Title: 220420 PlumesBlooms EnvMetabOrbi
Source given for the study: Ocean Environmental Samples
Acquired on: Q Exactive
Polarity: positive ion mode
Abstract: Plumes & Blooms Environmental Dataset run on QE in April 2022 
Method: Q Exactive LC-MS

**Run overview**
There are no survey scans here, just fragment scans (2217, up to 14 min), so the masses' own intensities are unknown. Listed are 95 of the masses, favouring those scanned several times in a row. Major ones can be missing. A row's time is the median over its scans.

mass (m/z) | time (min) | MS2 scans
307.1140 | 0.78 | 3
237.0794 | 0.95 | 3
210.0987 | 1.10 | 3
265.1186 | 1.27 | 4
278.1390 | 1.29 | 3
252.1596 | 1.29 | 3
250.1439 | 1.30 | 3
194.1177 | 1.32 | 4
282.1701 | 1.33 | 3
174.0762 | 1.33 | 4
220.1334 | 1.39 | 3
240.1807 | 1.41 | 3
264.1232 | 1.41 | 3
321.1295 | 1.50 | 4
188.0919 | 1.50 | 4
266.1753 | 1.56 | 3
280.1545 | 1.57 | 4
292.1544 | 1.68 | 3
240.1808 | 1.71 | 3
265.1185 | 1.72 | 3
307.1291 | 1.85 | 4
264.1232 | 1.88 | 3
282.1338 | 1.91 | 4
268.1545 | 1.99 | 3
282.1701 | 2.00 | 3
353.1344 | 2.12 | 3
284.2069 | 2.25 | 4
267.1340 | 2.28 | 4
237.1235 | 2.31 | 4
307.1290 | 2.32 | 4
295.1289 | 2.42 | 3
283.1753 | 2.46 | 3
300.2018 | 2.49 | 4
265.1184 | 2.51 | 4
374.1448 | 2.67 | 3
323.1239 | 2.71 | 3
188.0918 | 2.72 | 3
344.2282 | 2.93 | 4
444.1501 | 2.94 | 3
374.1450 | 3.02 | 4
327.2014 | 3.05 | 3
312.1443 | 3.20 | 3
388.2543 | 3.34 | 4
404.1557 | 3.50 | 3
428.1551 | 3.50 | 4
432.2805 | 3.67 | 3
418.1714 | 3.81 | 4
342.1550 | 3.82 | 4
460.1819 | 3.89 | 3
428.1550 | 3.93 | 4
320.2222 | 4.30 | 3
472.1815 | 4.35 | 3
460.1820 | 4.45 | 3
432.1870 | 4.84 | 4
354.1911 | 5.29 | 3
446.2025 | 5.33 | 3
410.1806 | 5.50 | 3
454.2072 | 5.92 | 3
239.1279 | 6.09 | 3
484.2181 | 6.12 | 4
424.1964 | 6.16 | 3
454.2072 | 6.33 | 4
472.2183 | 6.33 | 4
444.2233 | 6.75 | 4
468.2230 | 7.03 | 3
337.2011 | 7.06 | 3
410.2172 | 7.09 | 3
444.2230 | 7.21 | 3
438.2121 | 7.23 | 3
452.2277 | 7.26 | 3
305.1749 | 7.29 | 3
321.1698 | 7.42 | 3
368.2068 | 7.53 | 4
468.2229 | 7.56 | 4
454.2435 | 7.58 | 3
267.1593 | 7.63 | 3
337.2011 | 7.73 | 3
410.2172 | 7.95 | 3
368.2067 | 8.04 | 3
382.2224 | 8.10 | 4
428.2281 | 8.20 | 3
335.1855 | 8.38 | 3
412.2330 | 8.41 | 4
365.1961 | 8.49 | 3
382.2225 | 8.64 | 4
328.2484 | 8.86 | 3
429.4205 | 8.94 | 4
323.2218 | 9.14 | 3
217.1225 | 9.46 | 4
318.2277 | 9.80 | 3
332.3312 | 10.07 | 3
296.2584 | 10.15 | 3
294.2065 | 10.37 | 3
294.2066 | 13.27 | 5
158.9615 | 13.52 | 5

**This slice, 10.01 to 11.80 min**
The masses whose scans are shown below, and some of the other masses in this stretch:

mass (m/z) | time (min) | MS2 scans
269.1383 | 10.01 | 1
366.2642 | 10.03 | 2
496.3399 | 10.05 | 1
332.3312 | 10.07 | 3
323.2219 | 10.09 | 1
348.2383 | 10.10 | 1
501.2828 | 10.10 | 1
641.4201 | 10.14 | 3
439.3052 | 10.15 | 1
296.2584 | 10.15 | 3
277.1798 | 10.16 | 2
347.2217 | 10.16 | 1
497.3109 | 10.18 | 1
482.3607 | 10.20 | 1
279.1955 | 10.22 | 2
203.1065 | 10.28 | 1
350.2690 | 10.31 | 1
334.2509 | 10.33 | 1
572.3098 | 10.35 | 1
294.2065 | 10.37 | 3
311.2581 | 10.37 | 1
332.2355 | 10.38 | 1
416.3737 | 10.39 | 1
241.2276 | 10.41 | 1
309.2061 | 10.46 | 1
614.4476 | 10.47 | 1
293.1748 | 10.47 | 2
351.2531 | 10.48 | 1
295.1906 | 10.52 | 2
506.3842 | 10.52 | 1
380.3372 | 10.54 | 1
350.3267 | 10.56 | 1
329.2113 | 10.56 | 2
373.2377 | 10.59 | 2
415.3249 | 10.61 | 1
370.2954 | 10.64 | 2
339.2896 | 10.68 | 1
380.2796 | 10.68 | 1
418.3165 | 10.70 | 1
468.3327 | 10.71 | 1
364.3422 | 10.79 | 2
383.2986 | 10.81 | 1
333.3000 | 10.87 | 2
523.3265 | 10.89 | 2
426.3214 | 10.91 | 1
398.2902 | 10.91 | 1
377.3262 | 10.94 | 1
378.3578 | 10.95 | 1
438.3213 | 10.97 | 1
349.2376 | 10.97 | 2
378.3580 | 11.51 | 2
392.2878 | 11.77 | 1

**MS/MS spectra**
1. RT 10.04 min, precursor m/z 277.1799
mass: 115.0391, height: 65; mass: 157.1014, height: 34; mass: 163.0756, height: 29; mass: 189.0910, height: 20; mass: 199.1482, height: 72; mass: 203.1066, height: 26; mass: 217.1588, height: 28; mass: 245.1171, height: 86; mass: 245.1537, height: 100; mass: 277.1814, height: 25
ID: Ion formula C17H25O3+; adduct and structure open.
Peak assignments: 277.1814 = C17H25O3+ (precursor); 245.1537 = C16H21O2+ (CH4O lost); 217.1588 = C15H21O+ (C2H4O2 lost); 203.1066 = C13H15O2+ (C4H10O lost); 199.1482 = C15H19+ (C2H6O3 lost); 189.0910 = C12H13O2+ (C5H12O lost); 163.0756 = C10H11O2+; 157.1014 = C12H13+; 115.0391 = C5H7O3+

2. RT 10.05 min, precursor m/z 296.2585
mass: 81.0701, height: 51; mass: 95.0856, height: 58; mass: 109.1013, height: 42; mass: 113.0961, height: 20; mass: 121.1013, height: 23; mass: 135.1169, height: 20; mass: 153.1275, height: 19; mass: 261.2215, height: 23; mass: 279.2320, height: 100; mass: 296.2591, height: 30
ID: Ion formula C18H34NO2+; adduct and structure open.
Peak assignments: 296.2591 = C18H34NO2+ (precursor); 279.2320 = C18H31O2+ (NH3 lost); 261.2215 = C18H29O+ (H2O + NH3 lost); 153.1275 = C10H17O+; 135.1169 = C10H15+; 121.1013 = C9H13+; 113.0961 = C7H13O+; 109.1013 = C8H13+; 95.0856 = C7H11+; 81.0701 = C6H9+

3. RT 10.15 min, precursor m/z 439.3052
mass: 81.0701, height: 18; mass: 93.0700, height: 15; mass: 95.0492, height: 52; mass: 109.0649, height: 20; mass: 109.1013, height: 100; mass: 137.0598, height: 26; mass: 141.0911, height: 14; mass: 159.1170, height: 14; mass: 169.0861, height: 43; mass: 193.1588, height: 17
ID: Ion C25H43O6+, likely [M+H]+ of C25H42O6; structure open.
Peak assignments: 193.1588 = C13H21O+; 169.0861 = C9H13O3+; 159.1170 = C12H15+; 141.0911 = C8H13O2+; 137.0598 = C8H9O2+; 109.1013 = C8H13+; 109.0649 = C7H9O+; 95.0492 = C6H7O+; 93.0700 = C7H9+; 81.0701 = C6H9+

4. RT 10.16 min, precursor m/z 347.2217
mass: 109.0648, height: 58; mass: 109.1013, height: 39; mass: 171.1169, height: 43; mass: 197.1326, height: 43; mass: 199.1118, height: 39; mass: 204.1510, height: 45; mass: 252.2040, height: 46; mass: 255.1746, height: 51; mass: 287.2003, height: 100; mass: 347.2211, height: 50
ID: Ion C21H31O4+, likely [M+H]+ of C21H30O4; structure open.
Peak assignments: 347.2211 = C21H31O4+ (precursor); 287.2003 = C19H27O2+ (C2H4O2 lost); 255.1746 = C18H23O+ (C3H8O3 lost); 204.1510 = C14H20O+•; 199.1118 = C14H15O+; 197.1326 = C15H17+; 171.1169 = C13H15+; 109.1013 = C8H13+; 109.0648 = C7H9O+

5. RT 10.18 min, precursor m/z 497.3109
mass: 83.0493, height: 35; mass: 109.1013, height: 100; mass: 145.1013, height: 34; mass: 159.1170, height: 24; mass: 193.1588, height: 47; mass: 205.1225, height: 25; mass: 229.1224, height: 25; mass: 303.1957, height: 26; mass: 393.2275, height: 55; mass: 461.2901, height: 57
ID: Ion formula C27H45O8+; adduct and structure open.
Peak assignments: 461.2901 = C27H41O6+ (2 H2O lost); 393.2275 = C22H33O6+; 303.1957 = C19H27O3+; 229.1224 = C15H17O2+; 205.1225 = C13H17O2+; 193.1588 = C13H21O+; 159.1170 = C12H15+; 145.1013 = C11H13+; 109.1013 = C8H13+; 83.0493 = C5H7O+

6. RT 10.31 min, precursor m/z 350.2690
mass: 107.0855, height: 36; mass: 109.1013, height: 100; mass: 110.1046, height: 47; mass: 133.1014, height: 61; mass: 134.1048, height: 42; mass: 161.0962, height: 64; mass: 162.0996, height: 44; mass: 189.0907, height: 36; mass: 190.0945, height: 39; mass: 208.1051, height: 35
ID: Ion C21H36NO3+, likely [M+NH4]+ of C21H32O3; structure open.
Peak assignments: 189.0907 = C12H13O2+; 161.0962 = C11H13O+; 133.1014 = C10H13+; 109.1013 = C8H13+; 107.0855 = C8H11+

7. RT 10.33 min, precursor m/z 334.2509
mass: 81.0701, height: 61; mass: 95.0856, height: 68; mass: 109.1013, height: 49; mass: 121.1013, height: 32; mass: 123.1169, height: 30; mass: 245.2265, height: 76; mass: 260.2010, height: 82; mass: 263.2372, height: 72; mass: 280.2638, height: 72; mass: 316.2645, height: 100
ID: Small ions: 123.1169 C9H15+, 121.1013 C9H13+, 109.1013 C8H13+, 95.0856 C7H11+, 81.0701 C6H9+. No confident formula. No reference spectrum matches.

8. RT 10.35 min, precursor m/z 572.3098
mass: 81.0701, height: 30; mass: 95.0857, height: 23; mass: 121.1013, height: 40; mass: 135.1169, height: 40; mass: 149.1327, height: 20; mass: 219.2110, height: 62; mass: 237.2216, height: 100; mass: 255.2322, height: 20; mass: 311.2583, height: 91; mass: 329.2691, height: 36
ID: Probably SQMG 16:1, C25H46O11S, as [M+NH4]+.
Peak assignments: 329.2691 = C19H37O4+; 311.2583 = C19H35O3+; 255.2322 = C16H31O2+; 237.2216 = C16H29O+; 219.2110 = C16H27+; 149.1327 = C11H17+; 135.1169 = C10H15+; 121.1013 = C9H13+; 95.0857 = C7H11+; 81.0701 = C6H9+

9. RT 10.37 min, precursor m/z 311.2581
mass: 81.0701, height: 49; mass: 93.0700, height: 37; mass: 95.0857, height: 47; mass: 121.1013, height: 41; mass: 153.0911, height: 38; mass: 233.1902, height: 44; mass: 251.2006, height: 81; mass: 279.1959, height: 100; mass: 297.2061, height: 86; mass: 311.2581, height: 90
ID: Ion formula C19H35O3+; adduct and structure open. Possibly formed in the source.
Peak assignments: 311.2581 = C19H35O3+ (precursor); 251.2006 = C16H27O2+ (C3H8O lost); 233.1902 = C16H25O+; 153.0911 = C9H13O2+; 121.1013 = C9H13+; 95.0857 = C7H11+; 93.0700 = C7H9+; 81.0701 = C6H9+

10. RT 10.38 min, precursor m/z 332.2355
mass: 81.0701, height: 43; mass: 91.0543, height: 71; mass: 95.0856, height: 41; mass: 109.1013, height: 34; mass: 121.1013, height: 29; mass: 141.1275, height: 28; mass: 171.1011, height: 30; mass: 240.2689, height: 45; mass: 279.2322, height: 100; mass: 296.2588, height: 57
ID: Precursor loses HCl to 296.2588. Small ions: 141.1275 C9H17O+, 121.1013 C9H13+, 109.1013 C8H13+, 95.0856 C7H11+, 91.0543 C7H7+, 81.0701 C6H9+. No confident formula. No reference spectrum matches.

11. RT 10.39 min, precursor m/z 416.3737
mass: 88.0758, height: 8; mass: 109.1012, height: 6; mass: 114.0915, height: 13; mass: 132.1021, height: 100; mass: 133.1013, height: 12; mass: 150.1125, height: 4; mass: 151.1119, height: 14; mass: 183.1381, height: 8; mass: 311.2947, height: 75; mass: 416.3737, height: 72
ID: [M+H]+ of C24H49NO4; a weak lead is CCCCCCCCCCCCCCCCCC(=O)OCCN(CCO)CCO or something close to it. Likely class: Fatty Acyls.
Peak assignments: 416.3737 = C24H50NO4+ (precursor); 311.2947 = C20H39O2+; 183.1381 = C11H19O2+; 151.1119 = C10H15O+; 150.1125 = C6H16NO3+; 133.1013 = C10H13+; 132.1021 = C6H14NO2+; 114.0915 = C6H12NO+; 109.1012 = C8H13+; 88.0758 = C4H10NO+

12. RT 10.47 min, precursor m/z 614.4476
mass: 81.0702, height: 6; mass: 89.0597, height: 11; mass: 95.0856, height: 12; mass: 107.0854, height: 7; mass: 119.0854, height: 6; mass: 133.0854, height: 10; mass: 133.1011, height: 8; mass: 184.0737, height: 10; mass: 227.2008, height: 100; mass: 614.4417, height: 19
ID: [M+NH4]+ of C30H60O11; a weak lead is CCCCCCCCCCCC(=O)OCCOCCOCCOCCOCCOCCOCCOCCOCCO or something close to it.
Peak assignments: 614.4417 = C30H64NO11+ (precursor); 227.2008 = C14H27O2+; 133.1011 = C10H13+; 133.0854 = C6H13O3+; 119.0854 = C9H11+; 107.0854 = C8H11+; 95.0856 = C7H11+; 89.0597 = C4H9O2+; 81.0702 = C6H9+

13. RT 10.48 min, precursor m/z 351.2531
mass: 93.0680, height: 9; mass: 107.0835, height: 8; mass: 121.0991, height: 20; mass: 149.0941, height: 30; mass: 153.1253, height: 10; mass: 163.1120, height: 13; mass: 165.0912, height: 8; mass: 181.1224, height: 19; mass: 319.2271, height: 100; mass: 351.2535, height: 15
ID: Ion C21H35O4+, likely [M+H]+ of C21H34O4; structure open. A better scan would help confirm this.
Peak assignments: 351.2535 = C21H35O4+ (precursor); 319.2271 = C20H31O3+ (CH4O lost); 181.1224 = C11H17O2+; 165.0912 = C10H13O2+; 163.1120 = C11H15O+

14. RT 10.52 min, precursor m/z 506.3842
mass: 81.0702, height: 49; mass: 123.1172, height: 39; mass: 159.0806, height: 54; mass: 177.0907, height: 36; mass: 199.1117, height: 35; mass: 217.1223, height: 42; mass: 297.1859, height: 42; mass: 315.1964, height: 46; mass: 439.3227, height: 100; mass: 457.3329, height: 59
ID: Ion C30H52NO5+, likely [M+NH4]+ of C30H48O5; structure open.
Peak assignments: 217.1223 = C14H17O2+; 199.1117 = C14H15O+; 177.0907 = C11H13O2+; 159.0806 = C11H11O+; 123.1172 = C9H15+; 81.0702 = C6H9+

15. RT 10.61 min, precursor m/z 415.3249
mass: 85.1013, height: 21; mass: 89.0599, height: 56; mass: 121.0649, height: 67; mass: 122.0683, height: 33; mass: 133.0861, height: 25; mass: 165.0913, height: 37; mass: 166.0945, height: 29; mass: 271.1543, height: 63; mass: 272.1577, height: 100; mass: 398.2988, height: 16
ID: Ion C23H44NO5+, likely [M+NH4]+ of C23H40O5; structure open. Likely class: Benzene and substituted derivatives. What was isolated is the M+1 isotope of that ion.

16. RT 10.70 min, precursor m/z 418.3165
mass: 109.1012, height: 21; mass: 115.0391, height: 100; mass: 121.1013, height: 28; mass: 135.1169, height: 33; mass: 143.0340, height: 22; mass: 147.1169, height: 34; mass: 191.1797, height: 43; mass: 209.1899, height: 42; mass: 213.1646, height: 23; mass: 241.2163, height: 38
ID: Ion C22H44NO6+, likely [M+NH4]+ of C22H40O6; structure open. Likely class: Fatty Acyls. A better scan would help confirm this.
Peak assignments: 241.2163 = C15H29O2+; 213.1646 = C16H21+; 209.1899 = C14H25O+; 191.1797 = C14H23+; 147.1169 = C11H15+; 143.0340 = C6H7O4+; 135.1169 = C10H15+; 121.1013 = C9H13+; 115.0391 = C5H7O3+; 109.1012 = C8H13+

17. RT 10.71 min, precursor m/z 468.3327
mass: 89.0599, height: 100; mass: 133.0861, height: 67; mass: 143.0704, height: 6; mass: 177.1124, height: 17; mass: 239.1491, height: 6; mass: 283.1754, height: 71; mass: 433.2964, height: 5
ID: Tentative composition C26H46NO6+.
Peak assignments: 433.2964 = C26H41O5+ (H2O + NH3 lost); 239.1491 = C10H23O6+; 143.0704 = C7H11O3+

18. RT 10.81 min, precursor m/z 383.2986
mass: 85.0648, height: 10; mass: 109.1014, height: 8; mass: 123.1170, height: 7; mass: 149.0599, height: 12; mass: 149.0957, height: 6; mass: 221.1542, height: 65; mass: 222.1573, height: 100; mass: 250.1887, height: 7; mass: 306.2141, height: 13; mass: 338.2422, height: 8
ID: Tentative composition C22H40NO4+. What was isolated is the M+1 isotope of that ion.

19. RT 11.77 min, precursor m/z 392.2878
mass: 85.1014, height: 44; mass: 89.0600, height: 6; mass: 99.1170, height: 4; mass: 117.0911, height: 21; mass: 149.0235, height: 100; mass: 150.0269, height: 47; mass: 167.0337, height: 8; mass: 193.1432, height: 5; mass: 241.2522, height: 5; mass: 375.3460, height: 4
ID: Small ions: 117.0911 C6H13O2+, 89.0600 C4H9O2+, 85.1014 C6H13+. No confident formula. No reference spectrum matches.

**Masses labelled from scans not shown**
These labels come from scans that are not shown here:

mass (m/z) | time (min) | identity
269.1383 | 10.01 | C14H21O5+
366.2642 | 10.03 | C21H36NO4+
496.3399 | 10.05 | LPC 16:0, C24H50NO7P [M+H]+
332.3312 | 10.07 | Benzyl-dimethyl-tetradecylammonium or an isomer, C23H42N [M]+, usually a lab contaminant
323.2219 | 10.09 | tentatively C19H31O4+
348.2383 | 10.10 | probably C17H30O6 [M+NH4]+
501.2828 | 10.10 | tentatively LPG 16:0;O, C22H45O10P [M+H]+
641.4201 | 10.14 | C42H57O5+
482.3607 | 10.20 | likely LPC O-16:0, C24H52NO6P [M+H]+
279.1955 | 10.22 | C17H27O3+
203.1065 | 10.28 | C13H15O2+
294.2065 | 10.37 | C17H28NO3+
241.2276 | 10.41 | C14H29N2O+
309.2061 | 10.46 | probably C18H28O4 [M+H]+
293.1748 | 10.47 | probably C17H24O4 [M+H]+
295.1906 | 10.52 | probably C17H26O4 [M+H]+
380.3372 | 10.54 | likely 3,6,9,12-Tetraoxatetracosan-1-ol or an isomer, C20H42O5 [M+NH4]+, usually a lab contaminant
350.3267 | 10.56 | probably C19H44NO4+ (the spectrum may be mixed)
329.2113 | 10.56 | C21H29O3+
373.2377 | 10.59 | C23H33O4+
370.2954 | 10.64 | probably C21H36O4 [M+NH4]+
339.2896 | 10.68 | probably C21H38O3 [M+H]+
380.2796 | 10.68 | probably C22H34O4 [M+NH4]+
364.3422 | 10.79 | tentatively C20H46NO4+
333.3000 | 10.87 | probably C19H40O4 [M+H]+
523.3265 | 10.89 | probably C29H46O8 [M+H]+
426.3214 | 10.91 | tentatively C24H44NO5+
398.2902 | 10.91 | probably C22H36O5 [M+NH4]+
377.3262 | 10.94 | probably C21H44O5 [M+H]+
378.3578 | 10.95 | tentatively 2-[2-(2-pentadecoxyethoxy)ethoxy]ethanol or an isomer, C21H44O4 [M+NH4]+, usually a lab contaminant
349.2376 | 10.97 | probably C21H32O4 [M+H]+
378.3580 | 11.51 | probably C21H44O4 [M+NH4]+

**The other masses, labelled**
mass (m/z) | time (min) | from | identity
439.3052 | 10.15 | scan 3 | probably C25H42O6 [M+H]+
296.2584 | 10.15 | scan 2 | C18H34NO2+
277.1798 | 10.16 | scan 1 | C17H25O3+
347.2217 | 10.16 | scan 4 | probably C21H30O4 [M+H]+
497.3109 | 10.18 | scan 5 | C27H45O8+
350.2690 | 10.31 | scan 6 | probably C21H32O3 [M+NH4]+
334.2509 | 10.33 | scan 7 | not assigned
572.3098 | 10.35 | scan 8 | likely SQMG 16:1, C25H46O11S [M+NH4]+
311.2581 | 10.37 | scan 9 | C19H35O3+
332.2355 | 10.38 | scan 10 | not assigned
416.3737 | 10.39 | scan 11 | tentatively CCCCCCCCCCCCCCCCCC(=O)OCCN(CCO)CCO or an isomer, C24H49NO4 [M+H]+, usually a lab contaminant
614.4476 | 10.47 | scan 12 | tentatively CCCCCCCCCCCC(=O)OCCOCCOCCOCCOCCOCCOCCOCCOCCO or an isomer, C30H60O11 [M+NH4]+, usually a lab contaminant
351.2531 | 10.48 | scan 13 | probably C21H34O4 [M+H]+
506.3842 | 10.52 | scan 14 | probably C30H48O5 [M+NH4]+
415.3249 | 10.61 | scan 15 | perhaps an isotope peak of C23H44NO5+
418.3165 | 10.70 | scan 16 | probably C22H40O6 [M+NH4]+
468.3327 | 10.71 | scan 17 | tentatively C26H46NO6+
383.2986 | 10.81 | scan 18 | perhaps an isotope peak of C22H40NO4+
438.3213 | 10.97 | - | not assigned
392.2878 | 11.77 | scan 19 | not assigned